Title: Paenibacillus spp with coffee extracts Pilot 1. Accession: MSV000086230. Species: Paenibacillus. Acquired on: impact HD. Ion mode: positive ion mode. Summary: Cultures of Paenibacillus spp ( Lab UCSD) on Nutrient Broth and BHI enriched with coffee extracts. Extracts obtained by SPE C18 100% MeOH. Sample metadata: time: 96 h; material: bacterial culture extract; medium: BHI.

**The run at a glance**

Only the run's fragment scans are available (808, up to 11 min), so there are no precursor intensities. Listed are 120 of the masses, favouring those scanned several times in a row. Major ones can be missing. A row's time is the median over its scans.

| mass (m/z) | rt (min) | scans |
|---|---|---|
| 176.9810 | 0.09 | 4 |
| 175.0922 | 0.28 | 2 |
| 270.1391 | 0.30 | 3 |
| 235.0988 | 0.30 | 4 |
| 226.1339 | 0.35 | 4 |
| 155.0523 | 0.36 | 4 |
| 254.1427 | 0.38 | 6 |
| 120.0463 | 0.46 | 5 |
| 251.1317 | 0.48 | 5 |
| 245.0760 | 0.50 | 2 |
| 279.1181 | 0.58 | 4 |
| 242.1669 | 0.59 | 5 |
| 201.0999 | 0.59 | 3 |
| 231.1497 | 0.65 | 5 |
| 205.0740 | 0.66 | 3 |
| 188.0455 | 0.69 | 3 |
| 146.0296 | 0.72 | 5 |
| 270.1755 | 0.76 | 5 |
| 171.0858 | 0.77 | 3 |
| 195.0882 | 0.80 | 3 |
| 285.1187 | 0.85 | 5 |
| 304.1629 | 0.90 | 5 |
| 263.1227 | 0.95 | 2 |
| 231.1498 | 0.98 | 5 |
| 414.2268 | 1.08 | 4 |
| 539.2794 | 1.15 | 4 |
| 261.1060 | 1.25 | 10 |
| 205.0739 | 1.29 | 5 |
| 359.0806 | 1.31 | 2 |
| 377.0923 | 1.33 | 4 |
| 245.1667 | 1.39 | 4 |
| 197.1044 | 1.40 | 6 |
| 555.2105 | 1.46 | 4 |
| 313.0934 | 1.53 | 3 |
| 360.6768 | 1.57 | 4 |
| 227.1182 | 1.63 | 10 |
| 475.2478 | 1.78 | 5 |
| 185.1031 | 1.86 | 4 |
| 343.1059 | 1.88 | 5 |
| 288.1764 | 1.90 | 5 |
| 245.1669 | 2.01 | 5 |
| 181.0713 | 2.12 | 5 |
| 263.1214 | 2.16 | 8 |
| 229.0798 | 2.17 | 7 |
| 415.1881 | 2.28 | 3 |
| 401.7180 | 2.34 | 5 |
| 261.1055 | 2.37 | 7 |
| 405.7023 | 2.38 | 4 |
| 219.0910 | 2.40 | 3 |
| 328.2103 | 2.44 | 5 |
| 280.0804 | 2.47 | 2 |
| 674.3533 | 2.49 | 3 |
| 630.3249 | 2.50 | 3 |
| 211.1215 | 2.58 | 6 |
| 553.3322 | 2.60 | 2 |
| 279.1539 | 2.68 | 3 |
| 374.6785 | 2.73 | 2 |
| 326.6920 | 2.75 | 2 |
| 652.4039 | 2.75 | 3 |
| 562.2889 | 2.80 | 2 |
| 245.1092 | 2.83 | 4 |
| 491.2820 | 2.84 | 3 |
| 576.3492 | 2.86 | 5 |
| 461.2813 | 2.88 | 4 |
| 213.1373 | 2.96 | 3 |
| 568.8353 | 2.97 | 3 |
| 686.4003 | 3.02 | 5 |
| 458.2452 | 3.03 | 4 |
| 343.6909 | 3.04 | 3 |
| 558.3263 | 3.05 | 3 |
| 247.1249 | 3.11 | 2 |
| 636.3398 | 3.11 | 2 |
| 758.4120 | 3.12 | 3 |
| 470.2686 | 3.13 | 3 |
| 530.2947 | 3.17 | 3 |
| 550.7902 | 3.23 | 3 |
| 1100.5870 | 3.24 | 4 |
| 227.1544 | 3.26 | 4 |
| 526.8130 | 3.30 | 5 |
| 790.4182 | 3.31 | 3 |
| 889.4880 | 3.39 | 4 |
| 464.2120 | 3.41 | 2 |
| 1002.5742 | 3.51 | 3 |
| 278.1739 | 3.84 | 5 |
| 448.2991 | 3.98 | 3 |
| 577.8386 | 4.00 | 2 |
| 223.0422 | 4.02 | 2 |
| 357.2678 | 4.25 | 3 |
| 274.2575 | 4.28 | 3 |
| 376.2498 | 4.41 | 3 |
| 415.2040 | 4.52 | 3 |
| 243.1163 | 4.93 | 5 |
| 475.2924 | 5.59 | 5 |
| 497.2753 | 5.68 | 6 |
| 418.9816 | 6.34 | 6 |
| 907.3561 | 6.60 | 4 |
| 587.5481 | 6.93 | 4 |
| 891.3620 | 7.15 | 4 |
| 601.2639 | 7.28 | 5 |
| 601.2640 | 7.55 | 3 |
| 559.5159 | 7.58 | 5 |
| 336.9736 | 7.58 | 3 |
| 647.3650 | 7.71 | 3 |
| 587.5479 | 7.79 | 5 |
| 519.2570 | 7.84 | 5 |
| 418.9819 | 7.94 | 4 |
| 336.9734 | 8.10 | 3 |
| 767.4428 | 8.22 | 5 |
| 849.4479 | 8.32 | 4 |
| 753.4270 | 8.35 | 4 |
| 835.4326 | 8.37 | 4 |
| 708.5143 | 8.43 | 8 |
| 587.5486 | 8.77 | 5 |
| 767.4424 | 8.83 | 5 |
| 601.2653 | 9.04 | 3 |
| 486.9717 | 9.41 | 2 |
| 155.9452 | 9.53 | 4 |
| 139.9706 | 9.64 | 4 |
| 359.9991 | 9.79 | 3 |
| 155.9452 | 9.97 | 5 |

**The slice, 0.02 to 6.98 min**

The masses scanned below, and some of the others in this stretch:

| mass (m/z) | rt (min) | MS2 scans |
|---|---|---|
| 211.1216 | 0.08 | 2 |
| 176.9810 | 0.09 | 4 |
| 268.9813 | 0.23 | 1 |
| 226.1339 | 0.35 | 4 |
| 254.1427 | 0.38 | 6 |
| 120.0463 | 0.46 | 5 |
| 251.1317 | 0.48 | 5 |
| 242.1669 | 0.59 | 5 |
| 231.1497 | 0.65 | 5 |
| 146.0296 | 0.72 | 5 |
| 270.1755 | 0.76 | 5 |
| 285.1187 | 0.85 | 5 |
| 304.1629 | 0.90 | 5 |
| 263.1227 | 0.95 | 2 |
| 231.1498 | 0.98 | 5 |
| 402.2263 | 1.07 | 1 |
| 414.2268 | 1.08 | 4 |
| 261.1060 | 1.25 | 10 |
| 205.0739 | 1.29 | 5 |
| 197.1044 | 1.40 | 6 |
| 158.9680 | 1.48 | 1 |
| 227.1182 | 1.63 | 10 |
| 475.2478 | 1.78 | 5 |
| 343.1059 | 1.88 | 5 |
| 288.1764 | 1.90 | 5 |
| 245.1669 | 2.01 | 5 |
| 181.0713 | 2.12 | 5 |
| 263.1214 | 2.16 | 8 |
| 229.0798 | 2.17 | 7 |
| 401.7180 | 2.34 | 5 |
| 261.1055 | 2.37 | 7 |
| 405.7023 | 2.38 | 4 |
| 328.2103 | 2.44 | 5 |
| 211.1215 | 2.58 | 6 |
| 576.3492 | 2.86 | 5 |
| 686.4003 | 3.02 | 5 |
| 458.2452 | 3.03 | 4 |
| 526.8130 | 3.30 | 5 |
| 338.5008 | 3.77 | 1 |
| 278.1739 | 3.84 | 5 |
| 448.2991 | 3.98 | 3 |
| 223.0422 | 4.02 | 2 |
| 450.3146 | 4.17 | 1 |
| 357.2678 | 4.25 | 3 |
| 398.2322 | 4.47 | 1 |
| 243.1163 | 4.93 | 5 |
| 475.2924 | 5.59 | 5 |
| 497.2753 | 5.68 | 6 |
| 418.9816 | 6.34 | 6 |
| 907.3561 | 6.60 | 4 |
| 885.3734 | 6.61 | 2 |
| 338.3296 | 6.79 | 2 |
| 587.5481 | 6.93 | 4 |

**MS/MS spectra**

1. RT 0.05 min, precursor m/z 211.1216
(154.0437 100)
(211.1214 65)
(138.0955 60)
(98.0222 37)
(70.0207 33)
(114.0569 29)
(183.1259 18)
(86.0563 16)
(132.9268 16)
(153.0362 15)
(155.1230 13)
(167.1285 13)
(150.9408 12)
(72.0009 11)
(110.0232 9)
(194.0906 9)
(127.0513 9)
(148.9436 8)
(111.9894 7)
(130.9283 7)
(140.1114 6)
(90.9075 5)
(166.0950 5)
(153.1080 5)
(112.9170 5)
Mass differences fit CO to 183.1259.

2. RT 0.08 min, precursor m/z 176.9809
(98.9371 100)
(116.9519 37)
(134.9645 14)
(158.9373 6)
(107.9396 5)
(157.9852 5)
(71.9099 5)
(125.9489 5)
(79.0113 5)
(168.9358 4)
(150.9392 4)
Reads as inorganic or metal-containing ion. Confidence 0.80.

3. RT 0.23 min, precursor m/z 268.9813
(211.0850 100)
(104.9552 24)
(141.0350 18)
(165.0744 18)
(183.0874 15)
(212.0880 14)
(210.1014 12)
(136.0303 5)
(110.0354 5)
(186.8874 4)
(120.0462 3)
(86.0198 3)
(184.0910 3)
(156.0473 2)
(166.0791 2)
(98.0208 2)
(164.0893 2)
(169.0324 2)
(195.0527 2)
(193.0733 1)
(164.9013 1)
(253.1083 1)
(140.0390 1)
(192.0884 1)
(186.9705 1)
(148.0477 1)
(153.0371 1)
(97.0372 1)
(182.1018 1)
Reads as inorganic or metal-containing ion. A better scan would help confirm this. Confidence 0.71.

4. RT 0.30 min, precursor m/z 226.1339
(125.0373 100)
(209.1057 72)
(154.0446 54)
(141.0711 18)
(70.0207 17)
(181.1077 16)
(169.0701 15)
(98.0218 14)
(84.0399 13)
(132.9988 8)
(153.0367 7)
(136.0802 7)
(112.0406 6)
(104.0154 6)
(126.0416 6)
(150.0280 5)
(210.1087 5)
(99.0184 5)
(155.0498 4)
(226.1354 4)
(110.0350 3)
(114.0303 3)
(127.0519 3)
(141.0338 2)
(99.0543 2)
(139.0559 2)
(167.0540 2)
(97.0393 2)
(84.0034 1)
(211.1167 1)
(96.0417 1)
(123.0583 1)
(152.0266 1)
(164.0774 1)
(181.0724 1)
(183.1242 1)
Best ion formula, uncertain: C14H16N3+. A better scan would help confirm this.

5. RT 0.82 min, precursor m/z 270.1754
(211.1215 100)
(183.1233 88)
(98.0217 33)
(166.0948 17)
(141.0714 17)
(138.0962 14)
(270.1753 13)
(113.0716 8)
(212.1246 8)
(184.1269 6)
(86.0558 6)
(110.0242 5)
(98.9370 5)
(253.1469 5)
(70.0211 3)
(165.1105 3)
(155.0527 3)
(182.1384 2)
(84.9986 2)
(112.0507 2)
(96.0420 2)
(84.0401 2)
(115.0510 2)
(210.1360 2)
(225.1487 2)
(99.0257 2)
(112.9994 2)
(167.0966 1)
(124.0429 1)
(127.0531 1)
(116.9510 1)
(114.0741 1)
Unknown.

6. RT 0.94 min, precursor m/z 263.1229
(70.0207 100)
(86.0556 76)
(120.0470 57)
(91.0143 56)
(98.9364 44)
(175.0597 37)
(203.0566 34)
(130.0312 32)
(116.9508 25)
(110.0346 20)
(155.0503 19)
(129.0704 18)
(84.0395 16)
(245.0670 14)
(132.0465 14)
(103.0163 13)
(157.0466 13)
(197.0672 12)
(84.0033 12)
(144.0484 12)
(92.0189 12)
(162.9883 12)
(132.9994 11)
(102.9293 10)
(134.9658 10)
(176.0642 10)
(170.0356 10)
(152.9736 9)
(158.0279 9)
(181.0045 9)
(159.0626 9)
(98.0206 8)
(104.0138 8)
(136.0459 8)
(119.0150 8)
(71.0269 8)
Small ions: 129.0704 C10H9+, 110.0346 C4H4N3O+.

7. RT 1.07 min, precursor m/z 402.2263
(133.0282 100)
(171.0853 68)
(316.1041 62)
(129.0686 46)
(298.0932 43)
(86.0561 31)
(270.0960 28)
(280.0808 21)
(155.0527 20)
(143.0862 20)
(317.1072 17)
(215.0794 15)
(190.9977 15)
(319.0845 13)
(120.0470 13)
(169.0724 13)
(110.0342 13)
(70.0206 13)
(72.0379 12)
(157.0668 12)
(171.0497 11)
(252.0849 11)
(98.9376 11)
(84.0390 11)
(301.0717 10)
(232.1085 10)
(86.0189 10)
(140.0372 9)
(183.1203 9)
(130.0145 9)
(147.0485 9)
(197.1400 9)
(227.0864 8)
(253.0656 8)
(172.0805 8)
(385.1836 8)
Small ions: 143.0862 C11H11+, 110.0342 C4H4N3O+.

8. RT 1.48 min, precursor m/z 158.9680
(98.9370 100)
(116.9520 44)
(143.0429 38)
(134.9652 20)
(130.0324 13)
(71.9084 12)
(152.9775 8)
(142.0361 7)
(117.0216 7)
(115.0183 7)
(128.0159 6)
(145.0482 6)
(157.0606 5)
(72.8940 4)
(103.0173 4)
Reads as inorganic or metal-containing ion. Confidence 0.80.

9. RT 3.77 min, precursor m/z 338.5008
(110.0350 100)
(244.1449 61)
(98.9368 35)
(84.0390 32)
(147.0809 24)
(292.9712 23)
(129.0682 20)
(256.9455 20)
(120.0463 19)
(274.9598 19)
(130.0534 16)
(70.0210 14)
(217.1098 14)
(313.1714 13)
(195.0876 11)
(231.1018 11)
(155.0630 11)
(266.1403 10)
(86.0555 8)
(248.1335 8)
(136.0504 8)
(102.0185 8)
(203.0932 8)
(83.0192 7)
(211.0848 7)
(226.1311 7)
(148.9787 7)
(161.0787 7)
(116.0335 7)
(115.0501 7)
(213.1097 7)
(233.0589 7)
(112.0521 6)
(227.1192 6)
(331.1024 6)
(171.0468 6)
Small ions: 116.0335 C4H6NO3+, 115.0501 C4H7N2O2+, 110.0350 C4H4N3O+, 102.0185 C3H4NO3+.

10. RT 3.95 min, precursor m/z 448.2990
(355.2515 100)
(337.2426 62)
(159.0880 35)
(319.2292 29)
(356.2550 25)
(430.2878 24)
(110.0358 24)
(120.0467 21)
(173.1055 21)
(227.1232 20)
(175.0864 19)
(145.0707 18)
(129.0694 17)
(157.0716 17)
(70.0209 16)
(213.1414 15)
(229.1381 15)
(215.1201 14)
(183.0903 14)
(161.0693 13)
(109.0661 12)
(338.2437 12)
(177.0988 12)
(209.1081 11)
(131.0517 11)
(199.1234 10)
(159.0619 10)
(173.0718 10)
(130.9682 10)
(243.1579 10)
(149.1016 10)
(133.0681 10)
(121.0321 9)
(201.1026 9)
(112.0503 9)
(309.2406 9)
Mass differences fit H2O to 430.2878. Small ions: 129.0694 C10H9+, 112.0503 C4H6N3O+.

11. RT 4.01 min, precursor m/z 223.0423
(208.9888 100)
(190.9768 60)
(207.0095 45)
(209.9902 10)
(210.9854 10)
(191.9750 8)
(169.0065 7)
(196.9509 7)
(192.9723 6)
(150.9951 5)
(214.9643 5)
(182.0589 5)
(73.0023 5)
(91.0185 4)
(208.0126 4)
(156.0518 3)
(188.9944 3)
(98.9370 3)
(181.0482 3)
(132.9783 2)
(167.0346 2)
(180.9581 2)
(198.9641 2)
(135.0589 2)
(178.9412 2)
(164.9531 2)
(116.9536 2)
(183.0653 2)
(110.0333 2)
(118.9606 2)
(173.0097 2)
Reads as inorganic or metal-containing ion. A better scan would help confirm this. Confidence 0.69.

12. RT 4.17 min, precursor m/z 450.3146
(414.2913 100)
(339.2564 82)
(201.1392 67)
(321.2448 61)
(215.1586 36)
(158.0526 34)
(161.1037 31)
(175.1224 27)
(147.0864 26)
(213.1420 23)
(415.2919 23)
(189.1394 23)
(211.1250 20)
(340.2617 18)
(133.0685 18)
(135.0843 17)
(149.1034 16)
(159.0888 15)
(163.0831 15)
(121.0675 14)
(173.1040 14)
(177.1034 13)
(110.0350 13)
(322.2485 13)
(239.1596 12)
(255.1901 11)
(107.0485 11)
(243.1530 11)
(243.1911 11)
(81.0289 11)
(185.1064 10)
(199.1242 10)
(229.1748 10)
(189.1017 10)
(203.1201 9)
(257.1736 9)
Mass differences fit 2 H2O to 414.2913. Small ions: 110.0350 C4H4N3O+.

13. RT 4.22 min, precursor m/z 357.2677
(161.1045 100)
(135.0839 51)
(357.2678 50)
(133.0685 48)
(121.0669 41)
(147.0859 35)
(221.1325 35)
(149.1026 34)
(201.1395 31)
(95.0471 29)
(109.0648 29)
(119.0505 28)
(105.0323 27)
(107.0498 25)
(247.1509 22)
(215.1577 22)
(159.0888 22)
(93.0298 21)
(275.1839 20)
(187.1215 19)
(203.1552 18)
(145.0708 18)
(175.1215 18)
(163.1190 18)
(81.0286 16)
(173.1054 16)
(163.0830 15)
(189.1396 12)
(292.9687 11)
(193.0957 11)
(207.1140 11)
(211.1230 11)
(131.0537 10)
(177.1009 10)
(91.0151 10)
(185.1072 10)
Small ions: 109.0648 C7H9O+, 107.0498 C7H7O+.

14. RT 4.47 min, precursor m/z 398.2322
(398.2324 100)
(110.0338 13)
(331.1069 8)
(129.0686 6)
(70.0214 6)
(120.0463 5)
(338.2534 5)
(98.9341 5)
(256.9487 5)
Best ion formula, uncertain: C24H32NO4+. A better scan would help confirm this.

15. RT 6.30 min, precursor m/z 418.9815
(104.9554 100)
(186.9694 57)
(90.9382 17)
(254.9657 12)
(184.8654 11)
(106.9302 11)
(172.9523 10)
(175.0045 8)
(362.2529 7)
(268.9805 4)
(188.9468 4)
Reads as inorganic or metal-containing ion. Confidence 0.80.

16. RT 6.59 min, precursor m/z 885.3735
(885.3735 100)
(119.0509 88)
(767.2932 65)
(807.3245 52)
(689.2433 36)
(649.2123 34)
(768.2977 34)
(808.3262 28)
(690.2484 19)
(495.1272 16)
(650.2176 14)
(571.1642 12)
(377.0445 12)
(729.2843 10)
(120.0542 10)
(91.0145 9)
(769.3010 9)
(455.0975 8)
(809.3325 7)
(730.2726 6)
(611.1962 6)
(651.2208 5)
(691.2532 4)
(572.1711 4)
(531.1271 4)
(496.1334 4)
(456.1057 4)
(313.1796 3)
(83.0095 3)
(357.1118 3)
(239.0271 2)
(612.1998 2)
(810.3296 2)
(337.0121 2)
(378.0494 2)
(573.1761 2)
Best ion formula, uncertain: C42H61O20+. This ion alone may not settle the call. Confidence 0.68.
Assigned peaks: 885.3735 C42H61O20+ precursor | 807.3245 C36H55O20+ (loss of C6H6) | 768.2977 C40H48O15+• | 729.2843 C30H49O20+ (loss of C12H12) | 690.2484 C34H42O15+• | 649.2123 C31H37O15+ | 611.1962 C28H35O15+ | 571.1642 C25H31O15+ | 455.0975 C23H19O10+

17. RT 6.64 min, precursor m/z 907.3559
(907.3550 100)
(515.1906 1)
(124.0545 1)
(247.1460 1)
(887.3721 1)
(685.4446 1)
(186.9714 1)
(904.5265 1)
Best ion formula, uncertain: C42H60NaO20+. A better scan would help confirm this.

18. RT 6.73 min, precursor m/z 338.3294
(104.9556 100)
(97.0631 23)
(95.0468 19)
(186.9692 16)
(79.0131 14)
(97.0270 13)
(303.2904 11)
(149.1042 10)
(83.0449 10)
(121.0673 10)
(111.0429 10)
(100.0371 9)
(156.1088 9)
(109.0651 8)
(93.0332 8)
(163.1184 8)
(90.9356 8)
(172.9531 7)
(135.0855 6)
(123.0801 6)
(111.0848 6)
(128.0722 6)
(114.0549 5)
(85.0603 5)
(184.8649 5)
Mass differences fit H2O + NH3 to 303.2904. Small ions: 114.0549 C5H8NO2+, 109.0651 C7H9O+.

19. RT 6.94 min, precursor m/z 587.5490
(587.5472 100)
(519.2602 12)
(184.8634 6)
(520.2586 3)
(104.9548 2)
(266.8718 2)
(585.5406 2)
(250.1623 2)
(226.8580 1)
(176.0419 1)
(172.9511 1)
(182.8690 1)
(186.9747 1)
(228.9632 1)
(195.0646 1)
Reads as inorganic or metal-containing ion. A better scan would help confirm this. Confidence 0.76.

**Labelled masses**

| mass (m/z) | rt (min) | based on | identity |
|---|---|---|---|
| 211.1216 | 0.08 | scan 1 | no label |
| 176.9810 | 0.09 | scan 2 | probably an inorganic or metal-containing ion |
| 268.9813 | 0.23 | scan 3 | probably an inorganic or metal-containing ion |
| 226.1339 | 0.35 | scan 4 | tentatively C14H16N3+ |
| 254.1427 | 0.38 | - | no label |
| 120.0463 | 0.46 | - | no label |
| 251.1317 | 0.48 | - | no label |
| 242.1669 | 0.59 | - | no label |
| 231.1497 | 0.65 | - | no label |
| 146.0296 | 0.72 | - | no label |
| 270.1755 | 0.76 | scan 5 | no label |
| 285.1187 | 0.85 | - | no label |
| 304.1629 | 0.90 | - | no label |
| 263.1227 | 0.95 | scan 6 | no label |
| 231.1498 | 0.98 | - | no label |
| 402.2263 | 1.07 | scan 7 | no label |
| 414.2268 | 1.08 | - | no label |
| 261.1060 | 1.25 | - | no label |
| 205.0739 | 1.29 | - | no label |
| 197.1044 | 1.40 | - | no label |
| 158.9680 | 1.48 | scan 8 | probably an inorganic or metal-containing ion |
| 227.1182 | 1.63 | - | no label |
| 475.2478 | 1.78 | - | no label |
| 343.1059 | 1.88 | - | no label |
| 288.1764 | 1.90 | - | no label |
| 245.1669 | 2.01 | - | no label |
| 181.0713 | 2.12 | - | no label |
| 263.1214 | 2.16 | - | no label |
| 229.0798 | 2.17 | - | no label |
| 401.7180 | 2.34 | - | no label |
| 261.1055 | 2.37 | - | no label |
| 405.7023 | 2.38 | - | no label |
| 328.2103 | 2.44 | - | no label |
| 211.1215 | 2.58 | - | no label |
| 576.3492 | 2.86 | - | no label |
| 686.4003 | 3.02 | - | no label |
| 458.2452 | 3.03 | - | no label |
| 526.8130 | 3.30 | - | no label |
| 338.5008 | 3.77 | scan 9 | no label |
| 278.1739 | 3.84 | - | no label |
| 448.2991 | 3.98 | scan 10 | no label |
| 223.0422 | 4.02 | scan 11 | probably an inorganic or metal-containing ion |
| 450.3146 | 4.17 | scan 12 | no label |
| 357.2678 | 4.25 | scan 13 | no label |
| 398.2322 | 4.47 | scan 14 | tentatively C24H32NO4+ |
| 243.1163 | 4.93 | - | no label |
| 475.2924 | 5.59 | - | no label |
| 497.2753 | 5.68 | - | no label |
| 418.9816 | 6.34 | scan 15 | probably an inorganic or metal-containing ion |
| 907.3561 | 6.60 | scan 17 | tentatively C42H60NaO20+ |
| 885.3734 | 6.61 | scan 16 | tentatively C42H61O20+ |
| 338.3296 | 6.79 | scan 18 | no label |
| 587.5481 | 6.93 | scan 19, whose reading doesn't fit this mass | no label |